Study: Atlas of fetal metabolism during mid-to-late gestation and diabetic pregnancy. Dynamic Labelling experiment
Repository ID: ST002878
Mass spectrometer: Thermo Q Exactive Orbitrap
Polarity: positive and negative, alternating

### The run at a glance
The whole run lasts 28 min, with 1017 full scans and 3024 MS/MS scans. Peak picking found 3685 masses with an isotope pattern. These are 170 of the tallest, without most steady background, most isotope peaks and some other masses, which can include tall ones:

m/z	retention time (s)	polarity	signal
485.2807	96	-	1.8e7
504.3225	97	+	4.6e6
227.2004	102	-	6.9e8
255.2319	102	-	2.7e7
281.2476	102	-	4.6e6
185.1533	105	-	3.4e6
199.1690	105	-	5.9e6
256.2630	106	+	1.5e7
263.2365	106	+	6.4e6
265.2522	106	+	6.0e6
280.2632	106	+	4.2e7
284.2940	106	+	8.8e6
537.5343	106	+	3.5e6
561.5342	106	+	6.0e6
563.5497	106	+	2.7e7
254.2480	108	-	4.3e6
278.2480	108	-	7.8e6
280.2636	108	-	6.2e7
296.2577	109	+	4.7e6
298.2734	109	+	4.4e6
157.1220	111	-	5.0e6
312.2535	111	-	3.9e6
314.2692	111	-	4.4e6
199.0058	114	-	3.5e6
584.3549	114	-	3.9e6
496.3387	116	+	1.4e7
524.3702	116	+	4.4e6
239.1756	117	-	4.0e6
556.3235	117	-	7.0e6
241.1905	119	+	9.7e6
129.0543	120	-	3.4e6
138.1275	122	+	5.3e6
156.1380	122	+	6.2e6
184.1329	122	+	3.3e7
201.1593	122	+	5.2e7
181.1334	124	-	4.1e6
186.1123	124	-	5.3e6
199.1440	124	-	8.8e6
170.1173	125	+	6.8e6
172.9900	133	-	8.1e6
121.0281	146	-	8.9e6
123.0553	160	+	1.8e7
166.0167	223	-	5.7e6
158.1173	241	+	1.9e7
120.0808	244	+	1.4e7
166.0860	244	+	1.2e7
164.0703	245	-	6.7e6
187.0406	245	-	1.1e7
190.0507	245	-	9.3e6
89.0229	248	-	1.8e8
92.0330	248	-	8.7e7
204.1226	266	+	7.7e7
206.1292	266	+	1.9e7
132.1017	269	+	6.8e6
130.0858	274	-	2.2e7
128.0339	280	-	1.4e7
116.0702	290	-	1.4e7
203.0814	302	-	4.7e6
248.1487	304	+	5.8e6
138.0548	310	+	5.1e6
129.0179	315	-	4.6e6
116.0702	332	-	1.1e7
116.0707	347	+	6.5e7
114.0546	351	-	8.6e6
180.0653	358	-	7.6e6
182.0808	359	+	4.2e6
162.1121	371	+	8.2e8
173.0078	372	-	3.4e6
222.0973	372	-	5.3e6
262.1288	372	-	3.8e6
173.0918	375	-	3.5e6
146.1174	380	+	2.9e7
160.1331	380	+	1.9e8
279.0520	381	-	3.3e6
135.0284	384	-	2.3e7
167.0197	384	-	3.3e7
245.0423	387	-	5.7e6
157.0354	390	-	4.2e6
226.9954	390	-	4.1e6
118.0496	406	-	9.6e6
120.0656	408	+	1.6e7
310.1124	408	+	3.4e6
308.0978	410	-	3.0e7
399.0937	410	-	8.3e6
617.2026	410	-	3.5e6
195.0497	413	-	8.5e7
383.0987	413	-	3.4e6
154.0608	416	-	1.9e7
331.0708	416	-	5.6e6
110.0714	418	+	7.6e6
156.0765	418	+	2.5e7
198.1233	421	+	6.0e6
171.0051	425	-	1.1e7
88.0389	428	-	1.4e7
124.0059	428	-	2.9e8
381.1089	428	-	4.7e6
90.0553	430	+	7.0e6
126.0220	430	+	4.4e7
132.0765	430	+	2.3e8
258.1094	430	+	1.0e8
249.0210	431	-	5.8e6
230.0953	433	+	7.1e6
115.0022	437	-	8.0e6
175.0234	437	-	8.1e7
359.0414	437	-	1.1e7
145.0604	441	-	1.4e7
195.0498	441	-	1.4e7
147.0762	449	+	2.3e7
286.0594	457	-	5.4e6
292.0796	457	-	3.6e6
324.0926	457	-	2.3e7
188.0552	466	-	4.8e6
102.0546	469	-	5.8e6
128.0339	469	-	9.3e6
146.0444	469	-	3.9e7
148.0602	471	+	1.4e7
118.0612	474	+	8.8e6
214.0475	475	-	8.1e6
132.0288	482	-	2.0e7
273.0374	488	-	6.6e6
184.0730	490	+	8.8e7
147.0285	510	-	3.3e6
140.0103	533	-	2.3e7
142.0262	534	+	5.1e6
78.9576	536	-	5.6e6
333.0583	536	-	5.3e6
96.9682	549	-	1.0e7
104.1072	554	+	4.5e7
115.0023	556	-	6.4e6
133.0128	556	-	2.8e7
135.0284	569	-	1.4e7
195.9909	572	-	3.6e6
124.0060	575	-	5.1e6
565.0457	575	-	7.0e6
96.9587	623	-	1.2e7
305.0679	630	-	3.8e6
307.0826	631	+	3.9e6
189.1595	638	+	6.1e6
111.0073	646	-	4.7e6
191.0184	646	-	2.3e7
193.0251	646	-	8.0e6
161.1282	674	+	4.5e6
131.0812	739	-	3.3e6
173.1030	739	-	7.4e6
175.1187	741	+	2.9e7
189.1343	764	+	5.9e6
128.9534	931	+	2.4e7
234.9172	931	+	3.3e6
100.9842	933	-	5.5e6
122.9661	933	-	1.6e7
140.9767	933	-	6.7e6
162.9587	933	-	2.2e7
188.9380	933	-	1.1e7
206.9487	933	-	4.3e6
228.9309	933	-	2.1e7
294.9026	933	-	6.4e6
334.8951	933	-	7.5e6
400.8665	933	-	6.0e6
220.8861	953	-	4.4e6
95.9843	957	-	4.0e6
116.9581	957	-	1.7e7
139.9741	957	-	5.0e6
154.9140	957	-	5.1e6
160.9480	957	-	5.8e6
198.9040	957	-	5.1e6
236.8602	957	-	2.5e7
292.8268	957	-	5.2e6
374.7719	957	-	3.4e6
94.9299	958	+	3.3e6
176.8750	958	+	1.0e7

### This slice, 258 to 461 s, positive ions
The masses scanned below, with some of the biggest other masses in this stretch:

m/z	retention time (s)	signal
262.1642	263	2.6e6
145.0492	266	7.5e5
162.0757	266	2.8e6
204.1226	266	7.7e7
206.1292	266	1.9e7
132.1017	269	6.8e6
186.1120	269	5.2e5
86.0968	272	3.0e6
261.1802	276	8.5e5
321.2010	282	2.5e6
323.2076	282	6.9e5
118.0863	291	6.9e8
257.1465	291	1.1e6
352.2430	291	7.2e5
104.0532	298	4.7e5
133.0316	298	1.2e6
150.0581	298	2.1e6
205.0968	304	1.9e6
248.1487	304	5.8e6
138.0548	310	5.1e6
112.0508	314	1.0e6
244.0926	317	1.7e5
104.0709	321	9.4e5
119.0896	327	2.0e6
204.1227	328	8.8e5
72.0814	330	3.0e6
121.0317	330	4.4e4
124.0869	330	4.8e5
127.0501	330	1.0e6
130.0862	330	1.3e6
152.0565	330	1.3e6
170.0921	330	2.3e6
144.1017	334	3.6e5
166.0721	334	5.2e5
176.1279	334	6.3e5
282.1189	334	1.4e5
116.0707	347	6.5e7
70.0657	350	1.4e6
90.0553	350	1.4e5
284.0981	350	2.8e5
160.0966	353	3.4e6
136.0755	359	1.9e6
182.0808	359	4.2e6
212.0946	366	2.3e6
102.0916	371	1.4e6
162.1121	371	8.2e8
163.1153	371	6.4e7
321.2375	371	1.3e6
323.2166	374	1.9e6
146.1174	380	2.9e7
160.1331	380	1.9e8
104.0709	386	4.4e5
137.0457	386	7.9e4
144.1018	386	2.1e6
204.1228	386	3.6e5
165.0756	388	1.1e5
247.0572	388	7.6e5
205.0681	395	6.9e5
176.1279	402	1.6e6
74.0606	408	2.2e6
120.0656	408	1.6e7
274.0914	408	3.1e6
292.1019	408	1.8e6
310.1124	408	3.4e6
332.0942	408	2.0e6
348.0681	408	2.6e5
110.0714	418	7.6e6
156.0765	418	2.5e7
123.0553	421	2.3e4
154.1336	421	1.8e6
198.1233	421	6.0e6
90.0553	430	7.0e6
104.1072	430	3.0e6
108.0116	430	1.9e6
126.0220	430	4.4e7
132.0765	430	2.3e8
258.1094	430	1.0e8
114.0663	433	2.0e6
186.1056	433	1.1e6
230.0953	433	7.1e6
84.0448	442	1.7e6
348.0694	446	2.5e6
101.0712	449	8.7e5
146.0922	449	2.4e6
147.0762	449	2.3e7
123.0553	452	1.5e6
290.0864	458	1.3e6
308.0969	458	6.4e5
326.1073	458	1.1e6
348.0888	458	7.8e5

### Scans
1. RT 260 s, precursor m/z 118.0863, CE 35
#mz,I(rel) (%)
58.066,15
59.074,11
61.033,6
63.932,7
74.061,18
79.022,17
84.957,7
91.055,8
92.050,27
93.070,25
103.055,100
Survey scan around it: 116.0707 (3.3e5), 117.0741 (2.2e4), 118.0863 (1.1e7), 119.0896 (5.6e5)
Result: Composition C5H12NO2+; not identified further. Some main peaks are unassigned, so the spectrum may be mixed.

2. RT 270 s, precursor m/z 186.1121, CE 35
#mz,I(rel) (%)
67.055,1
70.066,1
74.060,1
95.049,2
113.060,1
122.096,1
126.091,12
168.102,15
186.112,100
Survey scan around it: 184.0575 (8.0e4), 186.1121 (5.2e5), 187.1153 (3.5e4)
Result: C9H16NO3+; most likely C9H15NO3 as [M+H]+. No structure assigned. Estimated probability 0.87.
Possible structures for C9H15NO3 [M+H]+ (probability):
- Ecgonine, CN1C2CCC1C(C(=O)O)C(O)C2: 0.38
- 2-[(1R,5S)-3-oxa-9-azabicyclo[3.3.1]nonan-7-yl]acetic acid, O=C(O)CC1CC2COCC(C1)N2: 0.06
- something else: 0.56
Assigned peaks:
- 186.112 = C9H16NO3+ (precursor)
- 168.102 = C9H14NO2+ loss of H2O
- 126.091 = C7H12NO+ loss of C2H4O2
- 122.096 = C8H12N+ loss of CH2O2 + H2O
- 113.060 = C6H9O2+ loss of C3H7NO
- 95.049 = C6H7O+ loss of C3H9NO2
- 74.060 = C3H8NO+ loss of C6H8O2
- 70.066 = C4H8N+ loss of C5H8O3

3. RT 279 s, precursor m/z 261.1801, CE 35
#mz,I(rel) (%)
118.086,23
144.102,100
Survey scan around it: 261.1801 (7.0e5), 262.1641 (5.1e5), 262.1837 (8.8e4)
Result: Composition C12H25N2O4+; not identified further. Estimated probability 0.99.
Assigned peaks:
- 144.102 = C7H14NO2+ loss of C5H11NO2
- 118.086 = C5H12NO2+ loss of C7H13NO2

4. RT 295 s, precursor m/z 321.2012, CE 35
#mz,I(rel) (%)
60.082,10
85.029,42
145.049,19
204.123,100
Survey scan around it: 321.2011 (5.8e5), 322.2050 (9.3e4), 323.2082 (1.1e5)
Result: Tentative composition C14H29N2O6+. Estimated probability 0.67.
Assigned peaks:
- 204.123 = C9H18NO4+ loss of C5H11NO2
- 145.049 = C6H9O4+ loss of C8H20N2O2
- 85.029 = C4H5O2+
- 60.082 = C3H10N+

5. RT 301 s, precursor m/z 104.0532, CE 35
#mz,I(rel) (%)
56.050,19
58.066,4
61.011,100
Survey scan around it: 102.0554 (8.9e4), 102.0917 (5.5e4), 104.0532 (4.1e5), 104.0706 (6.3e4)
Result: C4H10NS+; most likely C4H9NS as [M+H]+. No structure assigned. Estimated probability 0.94.
Possible structures for C4H9NS [M+H]+ (probability):
- CSCCC=N (in silico): 0.17
- 1-(methylsulfanylmethyl)aziridine, CSCN1CC1: 0.10
- N-(methylsulfanylmethyl)ethenamine, C=CNCSC: 0.05
- something else: 0.68
Assigned peaks:
- 61.011 = C2H5S+ loss of C2H5N
- 56.050 = C3H6N+ loss of CH4S

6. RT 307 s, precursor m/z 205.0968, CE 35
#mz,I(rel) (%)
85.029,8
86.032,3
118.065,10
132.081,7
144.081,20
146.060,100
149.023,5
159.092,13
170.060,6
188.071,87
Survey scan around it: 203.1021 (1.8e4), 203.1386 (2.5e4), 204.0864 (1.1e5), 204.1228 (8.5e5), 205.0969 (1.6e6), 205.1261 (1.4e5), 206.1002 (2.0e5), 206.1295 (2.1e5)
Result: Neutral formula C11H12N2O2 ([M+H]+); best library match Tryptophan, SMILES NC(Cc1c[nH]c2ccccc12)C(=O)O. Alternative with the same formula: O=C(O)CNCc1c[nH]c2ccccc12. Class: Organoheterocyclic compounds / Indoles and derivatives.
Assigned peaks:
- 188.071 = C11H10NO2+ loss of NH3
- 170.060 = C11H8NO+ loss of H2O + NH3
- 159.092 = C10H11N2+ loss of CH2O2
- 146.060 = C9H8NO+ loss of C2H5NO
- 144.081 = C10H10N+ loss of CH3NO2
- 132.081 = C9H10N+ loss of C2H3NO2
- 118.065 = C8H8N+ loss of C3H5NO2

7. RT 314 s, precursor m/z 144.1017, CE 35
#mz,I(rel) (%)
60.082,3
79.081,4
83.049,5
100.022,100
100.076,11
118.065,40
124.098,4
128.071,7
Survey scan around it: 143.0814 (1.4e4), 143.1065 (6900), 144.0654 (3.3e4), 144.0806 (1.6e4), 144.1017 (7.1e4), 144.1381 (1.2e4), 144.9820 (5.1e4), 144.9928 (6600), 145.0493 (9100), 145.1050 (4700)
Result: Tentative composition C7H14NO2+. This scan alone may not settle the call. Some main peaks are unassigned, so the spectrum may be mixed.

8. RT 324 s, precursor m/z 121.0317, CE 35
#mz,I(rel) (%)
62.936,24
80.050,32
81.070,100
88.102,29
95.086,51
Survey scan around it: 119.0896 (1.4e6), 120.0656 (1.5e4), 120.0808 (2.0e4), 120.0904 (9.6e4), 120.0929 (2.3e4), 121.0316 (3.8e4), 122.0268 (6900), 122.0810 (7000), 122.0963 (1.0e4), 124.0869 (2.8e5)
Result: Tentative composition C4H9O2S+. Some main peaks are unassigned, so the spectrum may be mixed.

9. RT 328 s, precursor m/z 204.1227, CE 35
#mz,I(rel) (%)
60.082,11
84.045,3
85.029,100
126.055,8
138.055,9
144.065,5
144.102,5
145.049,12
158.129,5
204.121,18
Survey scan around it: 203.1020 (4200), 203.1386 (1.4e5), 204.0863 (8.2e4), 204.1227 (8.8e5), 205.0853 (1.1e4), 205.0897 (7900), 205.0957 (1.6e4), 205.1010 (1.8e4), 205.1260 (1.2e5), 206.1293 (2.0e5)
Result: [M]+ of C9H18NO4; a weak lead is Acetylcarnitine, CC(=O)OC(CC(=O)O)C[N+](C)(C)C or something close to it. Estimated probability 0.58. Class: Fatty Acyls.
Assigned peaks:
- 145.049 = C6H9O4+ loss of C3H9N
- 144.102 = C7H14NO2+ loss of C2H4O2
- 144.065 = C6H10NO3+ loss of C3H8O
- 138.055 = C7H8NO2+
- 126.055 = C6H8NO2+
- 85.029 = C4H5O2+ loss of C5H13NO2
- 60.082 = C3H10N+ loss of C6H8O4

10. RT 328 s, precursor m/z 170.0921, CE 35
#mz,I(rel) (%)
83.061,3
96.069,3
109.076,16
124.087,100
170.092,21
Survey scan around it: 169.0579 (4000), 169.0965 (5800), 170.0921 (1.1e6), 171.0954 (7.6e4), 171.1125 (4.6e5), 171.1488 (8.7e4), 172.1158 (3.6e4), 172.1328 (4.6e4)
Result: Likely 1-Methyl-L-histidine, Cn1cnc(CC(N)C(=O)O)c1 (C7H11N3O2, [M+H]+). Estimated probability 0.79. Class: Carboxylic acids and derivatives.
Possible structures for C7H11N3O2 [M+H]+ (probability):
- 1-Methyl-L-histidine, Cn1cnc(CC(N)C(=O)O)c1: 0.79
- 3-methylhistidine, Cn1cncc1CC(N)C(=O)O: 0.04
- something else: 0.17
Assigned peaks:
- 170.092 = C7H12N3O2+ (precursor)
- 124.087 = C6H10N3+ loss of CH2O2
- 109.076 = C6H9N2+ loss of CH3NO2

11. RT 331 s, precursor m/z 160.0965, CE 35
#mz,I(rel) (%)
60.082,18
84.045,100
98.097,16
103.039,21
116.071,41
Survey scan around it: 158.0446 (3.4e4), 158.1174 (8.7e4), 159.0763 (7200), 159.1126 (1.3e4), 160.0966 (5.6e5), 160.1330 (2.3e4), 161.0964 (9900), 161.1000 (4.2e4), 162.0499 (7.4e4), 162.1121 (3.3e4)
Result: Composition C7H14NO3+; not identified further. Estimated probability 0.98.
Assigned peaks:
- 116.071 = C5H10NO2+ loss of C2H4O
- 103.039 = C4H7O3+ loss of C3H7N
- 98.097 = C6H12N+ loss of CH2O3
- 84.045 = C4H6NO+ loss of C3H8O2
- 60.082 = C3H10N+ loss of C4H4O3

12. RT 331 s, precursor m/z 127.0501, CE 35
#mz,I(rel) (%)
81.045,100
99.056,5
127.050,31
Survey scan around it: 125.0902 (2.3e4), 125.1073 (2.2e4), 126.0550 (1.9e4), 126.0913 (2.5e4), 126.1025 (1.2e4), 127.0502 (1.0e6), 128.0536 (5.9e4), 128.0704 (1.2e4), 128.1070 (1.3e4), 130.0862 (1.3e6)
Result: Composition C5H7N2O2+; not identified further. Estimated probability 0.99.
Possible structures for C5H6N2O2 [M+H]+ (probability):
- 1-Imidazoleacetic acid, O=C(O)Cn1ccnc1: 0.11
- 4-imidazoleacetic acid, O=C(O)Cc1cnc[nH]1: 0.11
- something else: 0.78
Assigned peaks:
- 127.050 = C5H7N2O2+ (precursor)
- 99.056 = C4H7N2O+ loss of CO
- 81.045 = C4H5N2+ loss of CH2O2

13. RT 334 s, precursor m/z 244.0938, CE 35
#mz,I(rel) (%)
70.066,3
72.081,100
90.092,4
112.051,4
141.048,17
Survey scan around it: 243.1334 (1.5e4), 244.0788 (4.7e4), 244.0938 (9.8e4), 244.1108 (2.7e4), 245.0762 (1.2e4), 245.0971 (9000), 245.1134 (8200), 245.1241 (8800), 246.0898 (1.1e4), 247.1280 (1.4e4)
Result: Tentatively CN(C)CCOP(=O)(O)OCC(O)CO (C7H18NO6P, [M+H]+). Estimated probability 0.51.
Possible structures for C7H18NO6P [M+H]+ (probability):
- CN(C)CCOP(=O)(O)OCC(O)CO: 0.51
- something else: 0.49
Assigned peaks:
- 72.081 = C4H10N+ loss of C3H9O6P

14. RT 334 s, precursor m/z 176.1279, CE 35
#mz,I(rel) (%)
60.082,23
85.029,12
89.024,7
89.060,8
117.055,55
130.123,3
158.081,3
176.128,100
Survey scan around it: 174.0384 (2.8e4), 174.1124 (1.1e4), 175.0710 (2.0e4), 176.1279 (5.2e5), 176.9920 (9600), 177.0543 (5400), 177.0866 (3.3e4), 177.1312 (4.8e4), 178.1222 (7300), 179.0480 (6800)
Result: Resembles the [M]+ spectrum of Carnitine (C[N+](C)(C)CC(O)CC(=O)O, m/z 162.1125); the precursor differs by +CH2. That gives C8H18NO3+. The formula is firmer than the structure.
Assigned peaks:
- 176.128 = C8H18NO3+ (precursor)
- 117.055 = C5H9O3+ loss of C3H9N
- 85.029 = C4H5O2+
- 60.082 = C3H10N+ loss of C5H8O3

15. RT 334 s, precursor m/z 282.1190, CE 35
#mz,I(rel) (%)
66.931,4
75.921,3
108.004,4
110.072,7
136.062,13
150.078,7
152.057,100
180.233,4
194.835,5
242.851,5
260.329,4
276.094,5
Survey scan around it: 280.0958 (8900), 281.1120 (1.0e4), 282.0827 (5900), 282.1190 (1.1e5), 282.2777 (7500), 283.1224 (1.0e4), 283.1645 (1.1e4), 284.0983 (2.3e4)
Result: C11H16N5O4+; most likely C11H15N5O4 as [M+H]+. No structure assigned. Estimated probability 0.94.
Assigned peaks:
- 152.057 = C5H6N5O+ loss of C6H10O3
- 150.078 = C6H8N5+ loss of C5H8O4
- 136.062 = C5H6N5+ loss of C6H10O4
- 110.072 = C5H8N3+ loss of C6H8N2O4

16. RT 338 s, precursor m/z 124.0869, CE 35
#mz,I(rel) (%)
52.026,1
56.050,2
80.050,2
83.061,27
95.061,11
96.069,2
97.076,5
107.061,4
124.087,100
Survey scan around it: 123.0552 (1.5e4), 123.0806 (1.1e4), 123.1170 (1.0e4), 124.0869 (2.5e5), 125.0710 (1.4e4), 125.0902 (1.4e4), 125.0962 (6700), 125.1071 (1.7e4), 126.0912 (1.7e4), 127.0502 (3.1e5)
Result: Appears at about the same time as scan 10, which has this ion among its fragments, so it may be a piece broken off in the ion source. Without that clue: Composition C6H10N3+; not identified further. Estimated probability 1.00.
Assigned peaks:
- 124.087 = C6H10N3+ (precursor)
- 107.061 = C6H7N2+ loss of NH3
- 97.076 = C5H9N2+ loss of HCN
- 95.061 = C5H7N2+ loss of CH3N
- 83.061 = C4H7N2+ loss of C2H3N
- 80.050 = C5H6N+ loss of CH4N2
- 56.050 = C3H6N+ loss of C3H4N2

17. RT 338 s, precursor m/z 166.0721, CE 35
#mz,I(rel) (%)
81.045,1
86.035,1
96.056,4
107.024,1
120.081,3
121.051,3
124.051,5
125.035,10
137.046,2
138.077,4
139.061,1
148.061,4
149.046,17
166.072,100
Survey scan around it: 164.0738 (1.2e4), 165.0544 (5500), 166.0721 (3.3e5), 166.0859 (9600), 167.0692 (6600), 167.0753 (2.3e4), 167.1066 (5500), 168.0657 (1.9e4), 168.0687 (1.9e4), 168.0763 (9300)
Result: C6H8N5O+; most likely C6H7N5O as [M+H]+. No structure assigned. Estimated probability 0.98.
Assigned peaks:
- 166.072 = C6H8N5O+ (precursor)
- 149.046 = C6H5N4O+ loss of NH3
- 148.061 = C6H6N5+ loss of H2O
- 139.061 = C5H7N4O+ loss of HCN
- 138.077 = C5H8N5+ loss of CO
- 137.046 = C5H5N4O+ loss of CH3N
- 124.051 = C5H6N3O+ loss of CH2N2
- 121.051 = C5H5N4+ loss of CH3NO
- 107.024 = C5H3N2O+ loss of CH5N3
- 96.056 = C4H6N3+ loss of C2H2N2O
- 81.045 = C4H5N2+ loss of C2H3N3O

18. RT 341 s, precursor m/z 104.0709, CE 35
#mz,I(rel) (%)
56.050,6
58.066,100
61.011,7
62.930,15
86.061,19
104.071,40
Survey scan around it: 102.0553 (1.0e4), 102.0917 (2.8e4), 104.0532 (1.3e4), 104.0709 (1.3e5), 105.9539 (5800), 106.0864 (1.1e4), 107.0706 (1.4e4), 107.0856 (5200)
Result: C4H10NO2+; most likely C4H9NO2 as [M+H]+. No structure assigned. Estimated probability 0.77.
Possible structures for C4H9NO2 [M+H]+ (probability):
- N-Ethylglycine, CCNCC(=O)O: 0.11
- Dimethylglycine, CN(C)CC(=O)O: 0.04
- 3-amino-1-hydroxybutan-2-one, CC(N)C(=O)CO: 0.04
- something else: 0.81
Assigned peaks:
- 104.071 = C4H10NO2+ (precursor)
- 86.061 = C4H8NO+ loss of H2O
- 58.066 = C3H8N+ loss of CH2O2
- 56.050 = C3H6N+ loss of CH4O2

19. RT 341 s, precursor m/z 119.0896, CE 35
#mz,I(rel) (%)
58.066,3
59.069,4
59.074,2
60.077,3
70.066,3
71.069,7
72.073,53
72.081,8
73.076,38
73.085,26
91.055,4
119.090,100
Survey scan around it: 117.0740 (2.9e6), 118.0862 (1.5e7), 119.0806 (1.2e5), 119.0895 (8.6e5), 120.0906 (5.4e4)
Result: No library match. Formula: undetermined. Mass differences fit CH2O2 to 73.085.

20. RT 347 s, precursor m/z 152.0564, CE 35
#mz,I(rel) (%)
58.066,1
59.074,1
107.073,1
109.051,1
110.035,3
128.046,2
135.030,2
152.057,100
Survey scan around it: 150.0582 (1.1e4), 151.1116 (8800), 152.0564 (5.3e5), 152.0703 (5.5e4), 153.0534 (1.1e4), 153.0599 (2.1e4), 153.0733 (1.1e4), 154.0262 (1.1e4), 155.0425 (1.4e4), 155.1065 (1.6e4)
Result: Composition C5H6N5O+; not identified further. Estimated probability 1.00. Class: Imidazopyrimidines.
Assigned peaks:
- 152.057 = C5H6N5O+ (precursor)
- 135.030 = C5H3N4O+ loss of NH3
- 110.035 = C4H4N3O+ loss of CH2N2
- 109.051 = C4H5N4+ loss of HNCO

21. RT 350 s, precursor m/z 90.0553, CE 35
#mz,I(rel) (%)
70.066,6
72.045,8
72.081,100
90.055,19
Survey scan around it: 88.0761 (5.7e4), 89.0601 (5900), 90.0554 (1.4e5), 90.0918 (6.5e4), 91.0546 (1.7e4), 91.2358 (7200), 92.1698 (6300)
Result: Composition C3H8NO2+; not identified further. Some main peaks are unassigned, so the spectrum may be mixed.

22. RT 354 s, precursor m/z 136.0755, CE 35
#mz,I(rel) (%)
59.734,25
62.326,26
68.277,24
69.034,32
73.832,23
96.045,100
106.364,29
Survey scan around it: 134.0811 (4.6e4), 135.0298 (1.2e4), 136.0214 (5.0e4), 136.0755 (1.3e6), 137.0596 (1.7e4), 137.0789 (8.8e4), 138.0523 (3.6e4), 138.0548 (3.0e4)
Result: Tentative composition C8H10NO+. Estimated probability 0.86.
Assigned peaks:
- 96.045 = C5H6NO+ loss of C3H4
- 69.034 = C4H5O+ loss of C4H5N

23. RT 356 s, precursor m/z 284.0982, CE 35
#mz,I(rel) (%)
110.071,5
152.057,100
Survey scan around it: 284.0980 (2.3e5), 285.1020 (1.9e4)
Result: [M+H]+ of C10H13N5O5; a weak lead is Guanosine, Nc1nc2c(ncn2C2OC(CO)C(O)C2O)c(=O)[nH]1 or something close to it. Estimated probability 0.57. Class: Purine nucleosides.
Possible structures for C10H13N5O5 [M+H]+ (probability):
- Guanosine, Nc1nc2c(ncn2C2OC(CO)C(O)C2O)c(=O)[nH]1: 0.18
- something else: 0.82
Assigned peaks:
- 152.057 = C5H6N5O+ loss of C5H8O4
- 110.071 = C5H8N3+ loss of C5H6N2O5

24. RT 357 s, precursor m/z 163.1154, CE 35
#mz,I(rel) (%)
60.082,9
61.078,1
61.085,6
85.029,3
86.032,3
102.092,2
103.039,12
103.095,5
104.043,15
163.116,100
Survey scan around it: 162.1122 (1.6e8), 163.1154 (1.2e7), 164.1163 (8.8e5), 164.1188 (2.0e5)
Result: Composition C7H16NO3+; not identified further. What was isolated is the M+1 isotope of that ion.

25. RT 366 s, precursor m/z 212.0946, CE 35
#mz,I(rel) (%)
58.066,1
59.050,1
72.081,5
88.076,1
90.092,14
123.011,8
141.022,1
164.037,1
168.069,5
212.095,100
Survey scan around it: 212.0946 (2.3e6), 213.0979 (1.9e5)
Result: Composition C7H18NO4S+; not identified further. Estimated probability 1.00. Class: Organic sulfonic acids and derivatives.
Assigned peaks:
- 212.095 = C7H18NO4S+ (precursor)
- 168.069 = C5H14NO3S+ loss of C2H4O
- 164.037 = C5H10NO3S+
- 141.022 = C3H9O4S+ loss of C4H9N
- 123.011 = C3H7O3S+ loss of C4H11NO
- 90.092 = C4H12NO+ loss of C3H6O3S
- 88.076 = C4H10NO+ loss of C3H8O3S
- 72.081 = C4H10N+ loss of C3H8O4S
- 59.050 = C3H7O+ loss of C4H11NO3S
- 58.066 = C3H8N+ loss of C4H10O4S

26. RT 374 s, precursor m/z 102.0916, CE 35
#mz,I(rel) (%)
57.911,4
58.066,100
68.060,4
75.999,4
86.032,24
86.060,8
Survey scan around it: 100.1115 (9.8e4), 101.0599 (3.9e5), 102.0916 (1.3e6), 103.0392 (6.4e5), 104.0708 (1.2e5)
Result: Tentative composition C5H12NO+. Estimated probability 0.88.
Assigned peaks:
- 86.060 = C4H8NO+ loss of CH4
- 58.066 = C3H8N+ loss of C2H4O

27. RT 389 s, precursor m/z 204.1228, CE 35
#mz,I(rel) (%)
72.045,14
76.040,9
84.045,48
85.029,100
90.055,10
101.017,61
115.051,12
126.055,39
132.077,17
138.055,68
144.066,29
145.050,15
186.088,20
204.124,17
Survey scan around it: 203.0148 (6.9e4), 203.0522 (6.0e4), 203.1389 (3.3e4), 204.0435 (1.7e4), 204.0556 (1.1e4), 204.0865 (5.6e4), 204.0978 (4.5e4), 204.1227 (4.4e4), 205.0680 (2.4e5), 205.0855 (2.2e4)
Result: [M]+ of C9H18NO4; a weak lead is Acetylcarnitine, CC(=O)OC(CC(=O)O)C[N+](C)(C)C or something close to it. Estimated probability 0.53. The spectrum may be mixed.
Assigned peaks:
- 204.124 = C9H18NO4+ (precursor)
- 145.050 = C6H9O4+ loss of C3H9N
- 144.066 = C6H10NO3+ loss of C3H8O
- 138.055 = C7H8NO2+
- 126.055 = C6H8NO2+
- 90.055 = C3H8NO2+ loss of C6H10O2
- 85.029 = C4H5O2+ loss of C5H13NO2
- 84.045 = C4H6NO+ loss of C5H12O3
- 76.040 = C2H6NO2+ loss of C7H12O2
- 72.045 = C3H6NO+ loss of C6H12O3

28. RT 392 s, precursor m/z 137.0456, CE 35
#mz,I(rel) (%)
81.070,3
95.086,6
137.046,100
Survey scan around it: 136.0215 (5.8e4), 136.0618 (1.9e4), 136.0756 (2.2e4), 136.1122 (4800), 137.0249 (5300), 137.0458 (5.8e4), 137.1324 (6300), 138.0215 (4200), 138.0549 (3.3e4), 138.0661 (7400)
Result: C5H5N4O+; most likely C5H4N4O as [M+H]+. No structure assigned.

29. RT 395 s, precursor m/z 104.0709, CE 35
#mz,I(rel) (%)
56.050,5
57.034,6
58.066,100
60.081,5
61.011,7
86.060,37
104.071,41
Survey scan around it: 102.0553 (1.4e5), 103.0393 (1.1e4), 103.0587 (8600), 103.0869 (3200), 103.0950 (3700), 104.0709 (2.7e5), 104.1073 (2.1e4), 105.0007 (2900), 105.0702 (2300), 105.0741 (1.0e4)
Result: [M+H]+ of C4H9NO2; a weak lead is 3-aminoisobutanoic acid, CC(CN)C(=O)O or something close to it. Estimated probability 0.58.
Possible structures for C4H9NO2 [M+H]+ (probability):
- 3-aminoisobutanoic acid, CC(CN)C(=O)O: 0.35
- something else: 0.65
Assigned peaks:
- 104.071 = C4H10NO2+ (precursor)
- 86.060 = C4H8NO+ loss of H2O
- 60.081 = C3H10N+ loss of CO2
- 58.066 = C3H8N+ loss of CH2O2
- 57.034 = C3H5O+ loss of CH5NO
- 56.050 = C3H6N+ loss of CH4O2

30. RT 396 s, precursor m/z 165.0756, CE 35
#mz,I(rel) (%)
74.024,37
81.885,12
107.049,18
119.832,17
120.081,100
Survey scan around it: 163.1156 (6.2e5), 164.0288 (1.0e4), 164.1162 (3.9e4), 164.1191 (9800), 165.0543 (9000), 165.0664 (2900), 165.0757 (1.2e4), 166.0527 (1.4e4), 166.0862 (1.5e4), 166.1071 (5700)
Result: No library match. Formula: undetermined.

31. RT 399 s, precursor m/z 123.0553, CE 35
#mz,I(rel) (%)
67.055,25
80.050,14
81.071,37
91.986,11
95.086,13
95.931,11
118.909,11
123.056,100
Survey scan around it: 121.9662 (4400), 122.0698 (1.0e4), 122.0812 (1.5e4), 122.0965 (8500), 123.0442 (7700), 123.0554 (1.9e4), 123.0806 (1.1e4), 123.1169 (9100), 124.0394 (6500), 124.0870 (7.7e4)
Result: Composition C6H7N2O+; not identified further. The spectrum may be mixed.

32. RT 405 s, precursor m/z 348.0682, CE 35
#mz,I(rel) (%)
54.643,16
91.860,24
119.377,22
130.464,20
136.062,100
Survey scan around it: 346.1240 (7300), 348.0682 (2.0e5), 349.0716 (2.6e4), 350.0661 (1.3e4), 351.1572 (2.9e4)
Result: [M+H]+ of C10H14N5O7P; a weak lead is adenosine 5'-monophosphate, Nc1ncnc2c1ncn2C1OC(COP(=O)(O)O)C(O)C1O or something close to it. This scan alone may not settle the call. Estimated probability 0.54.
Possible structures for C10H14N5O7P [M+H]+ (probability):
- adenosine 5'-monophosphate, Nc1ncnc2c1ncn2C1OC(COP(=O)(O)O)C(O)C1O: 0.40
- 2'-Adenylic acid, Nc1ncnc2c1ncn2C1OC(CO)C(O)C1OP(=O)(O)O: 0.10
- 7-(5-O-phosphono-ribofuranosyl)-7H-purin-2-amine, N=c1nc2ncn(C3OC(COP(=O)(O)O)C(O)C3O)c2c[nH]1: 0.03
- 3'-AMP, Nc1ncnc2c1ncn2C1OC(CO)C(OP(=O)(O)O)C1O: 0.03
- something else: 0.44
Assigned peaks:
- 136.062 = C5H6N5+

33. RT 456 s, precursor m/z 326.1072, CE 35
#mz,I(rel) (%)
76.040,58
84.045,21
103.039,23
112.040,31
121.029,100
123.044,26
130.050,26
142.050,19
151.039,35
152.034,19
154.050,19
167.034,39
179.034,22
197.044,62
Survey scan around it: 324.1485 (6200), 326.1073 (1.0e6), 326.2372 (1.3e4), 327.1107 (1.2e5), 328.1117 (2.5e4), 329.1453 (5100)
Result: Level 2: N-Glycolylneuraminic acid | C11H19NO10 | [M+H]+ | C1(O)(C(=O)O)CC(O)C(NC(=O)CO)C(C(O)C(O)CO)O1.
Assigned peaks:
- 197.044 = C9H9O5+
- 179.034 = C9H7O4+
- 167.034 = C8H7O4+
- 154.050 = C7H8NO3+
- 152.034 = C7H6NO3+
- 151.039 = C8H7O3+
- 142.050 = C6H8NO3+ loss of C5H12O7
- 130.050 = C5H8NO3+ loss of C6H12O7
- 123.044 = C7H7O2+
- 121.029 = C7H5O2+
- 112.040 = C5H6NO2+
- 103.039 = C4H7O3+
- 84.045 = C4H6NO+
- 76.040 = C2H6NO2+

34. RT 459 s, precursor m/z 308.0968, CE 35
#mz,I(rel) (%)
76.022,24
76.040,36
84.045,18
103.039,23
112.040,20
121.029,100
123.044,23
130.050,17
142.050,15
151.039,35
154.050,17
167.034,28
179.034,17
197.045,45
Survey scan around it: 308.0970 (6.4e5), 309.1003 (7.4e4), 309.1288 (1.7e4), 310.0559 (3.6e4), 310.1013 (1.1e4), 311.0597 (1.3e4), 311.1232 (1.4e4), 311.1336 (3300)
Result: Elutes with scan 33, and the two masses fit one molecule, C11H19NO10, as [M+H]+ there and [M+H-H2O]+ here. That would make the ion C11H18NO9+.
Assigned peaks:
- 197.045 = C9H9O5+
- 179.034 = C9H7O4+
- 167.034 = C8H7O4+
- 154.050 = C7H8NO3+ loss of C4H10O6
- 151.039 = C8H7O3+
- 142.050 = C6H8NO3+ loss of C5H10O6
- 130.050 = C5H8NO3+ loss of C6H10O6
- 123.044 = C7H7O2+ loss of C4H11NO7
- 121.029 = C7H5O2+
- 112.040 = C5H6NO2+ loss of C6H12O7
- 103.039 = C4H7O3+
- 84.045 = C4H6NO+

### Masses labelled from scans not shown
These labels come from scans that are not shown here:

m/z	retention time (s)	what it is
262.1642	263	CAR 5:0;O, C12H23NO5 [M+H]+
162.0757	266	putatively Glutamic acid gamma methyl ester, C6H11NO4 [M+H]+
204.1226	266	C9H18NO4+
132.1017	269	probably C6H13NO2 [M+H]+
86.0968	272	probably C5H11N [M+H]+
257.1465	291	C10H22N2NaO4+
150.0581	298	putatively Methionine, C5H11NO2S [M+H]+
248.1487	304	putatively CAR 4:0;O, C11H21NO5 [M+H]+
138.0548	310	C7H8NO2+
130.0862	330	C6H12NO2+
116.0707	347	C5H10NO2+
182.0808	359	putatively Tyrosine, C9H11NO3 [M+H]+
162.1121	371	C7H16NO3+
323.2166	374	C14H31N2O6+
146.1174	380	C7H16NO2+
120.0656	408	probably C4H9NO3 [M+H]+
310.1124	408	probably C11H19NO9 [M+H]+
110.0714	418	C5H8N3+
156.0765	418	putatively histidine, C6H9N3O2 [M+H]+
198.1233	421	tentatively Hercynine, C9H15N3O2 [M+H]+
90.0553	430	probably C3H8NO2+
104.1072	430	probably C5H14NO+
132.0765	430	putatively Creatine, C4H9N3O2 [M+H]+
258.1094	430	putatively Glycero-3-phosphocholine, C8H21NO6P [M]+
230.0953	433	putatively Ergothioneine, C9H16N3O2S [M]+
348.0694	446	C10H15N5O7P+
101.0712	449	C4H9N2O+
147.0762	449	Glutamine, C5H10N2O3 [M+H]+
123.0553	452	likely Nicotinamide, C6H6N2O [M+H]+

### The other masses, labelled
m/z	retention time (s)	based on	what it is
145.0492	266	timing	probably [M+H-NH3]+ of the molecule that gives 162.0757 (putatively Glutamic acid gamma methyl ester)
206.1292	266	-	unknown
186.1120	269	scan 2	probably C9H15NO3 [M+H]+
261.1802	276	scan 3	C12H25N2O4+
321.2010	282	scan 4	tentatively C14H29N2O6+
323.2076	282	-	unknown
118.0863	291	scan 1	probably C5H12NO2+ (the spectrum may be mixed)
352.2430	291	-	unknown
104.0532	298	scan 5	probably C4H9NS [M+H]+
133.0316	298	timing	probably [M+H-NH3]+ of the molecule that gives 150.0581 (putatively Methionine)
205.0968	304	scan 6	putatively Tryptophan or an isomer, C11H12N2O2 [M+H]+
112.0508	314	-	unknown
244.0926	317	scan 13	tentatively CN(C)CCOP(=O)(O)OCC(O)CO, C7H18NO6P [M+H]+
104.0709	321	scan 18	probably C4H9NO2 [M+H]+
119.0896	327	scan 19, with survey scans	probably an isotope peak of 118.0863
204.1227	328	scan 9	tentatively Acetylcarnitine or an isomer, C9H18NO4 [M]+
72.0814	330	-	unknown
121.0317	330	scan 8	tentatively C4H9O2S+ (the spectrum may be mixed)
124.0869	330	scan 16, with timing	C6H10N3+, probably an in-source fragment of the molecule that gives 170.0921 (likely 1-Methyl-L-histidine)
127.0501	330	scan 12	C5H7N2O2+
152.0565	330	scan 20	C5H6N5O+
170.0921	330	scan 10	likely 1-Methyl-L-histidine, C7H11N3O2 [M+H]+
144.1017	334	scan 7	tentatively C7H14NO2+ (the spectrum may be mixed)
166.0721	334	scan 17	probably C6H7N5O [M+H]+
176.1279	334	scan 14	C8H18NO3+
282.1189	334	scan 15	probably C11H15N5O4 [M+H]+
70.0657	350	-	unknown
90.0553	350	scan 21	probably C3H8NO2+ (the spectrum may be mixed)
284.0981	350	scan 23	tentatively Guanosine or an isomer, C10H13N5O5 [M+H]+
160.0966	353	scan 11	C7H14NO3+
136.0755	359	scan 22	tentatively C8H10NO+
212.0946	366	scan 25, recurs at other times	C7H18NO4S+ (perhaps background, or a peak's tail)
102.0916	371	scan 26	tentatively C5H12NO+
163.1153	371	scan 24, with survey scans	probably an isotope peak of 162.1121
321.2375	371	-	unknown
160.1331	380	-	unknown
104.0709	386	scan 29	tentatively 3-aminoisobutanoic acid or an isomer, C4H9NO2 [M+H]+
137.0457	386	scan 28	probably C5H4N4O [M+H]+
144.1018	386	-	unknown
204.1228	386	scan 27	tentatively Acetylcarnitine or an isomer, C9H18NO4 [M]+ (the spectrum may be mixed)
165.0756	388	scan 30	unknown
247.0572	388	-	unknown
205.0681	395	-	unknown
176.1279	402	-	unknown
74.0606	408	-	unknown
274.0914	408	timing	probably [M+H-2H2O]+ of the molecule that gives 310.1124 (C11H19NO9)
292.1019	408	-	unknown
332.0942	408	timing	probably [M+Na]+ of the molecule that gives 310.1124 (C11H19NO9)
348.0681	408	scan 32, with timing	tentatively adenosine 5'-monophosphate or an isomer, C10H14N5O7P [M+H]+, though it may just be [M+K]+ of the molecule that gives 310.1124 (C11H19NO9)
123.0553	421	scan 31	probably C6H7N2O+ (the spectrum may be mixed)
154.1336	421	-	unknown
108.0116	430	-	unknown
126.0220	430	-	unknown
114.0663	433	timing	probably [M+H-H2O]+ of the molecule that gives 132.0765 (putatively Creatine)
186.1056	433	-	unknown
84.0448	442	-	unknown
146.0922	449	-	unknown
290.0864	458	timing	probably [M+H-2H2O]+ of the molecule that gives 326.1073 (putatively N-Glycolylneuraminic acid)
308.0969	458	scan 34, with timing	probably [M+H-H2O]+ of the molecule that gives 326.1073 (putatively N-Glycolylneuraminic acid)
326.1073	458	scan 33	putatively N-Glycolylneuraminic acid, C11H19NO10 [M+H]+
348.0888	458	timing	probably [M+Na]+ of the molecule that gives 326.1073 (putatively N-Glycolylneuraminic acid)

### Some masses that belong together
- At 266 s, 2 masses probably come from one molecule, putatively Glutamic acid gamma methyl ester (C6H11NO4): 162.0757 [M+H]+ and 145.0492 [M+H-NH3]+.
- At 298 s, 2 masses probably come from one molecule, putatively Methionine (C5H11NO2S): 150.0581 [M+H]+ and 133.0316 [M+H-NH3]+.
- At 330 s, 2 masses probably come from one molecule, likely 1-Methyl-L-histidine (C7H11N3O2): 170.0921 [M+H]+ and 124.0869 fragment.
- At 408 s, 3 masses probably come from one molecule, C11H19NO9: 310.1124 [M+H]+, 332.0942 [M+Na]+ and 274.0914 [M+H-2H2O]+.
- At 430 s, 2 masses probably come from one molecule, putatively Creatine (C4H9N3O2): 132.0765 [M+H]+ and 114.0663 [M+H-H2O]+.
- At 458 s, 4 masses probably come from one molecule, putatively N-Glycolylneuraminic acid (C11H19NO10): 326.1073 [M+H]+, 348.0888 [M+Na]+, 308.0969 [M+H-H2O]+ and 290.0864 [M+H-2H2O]+.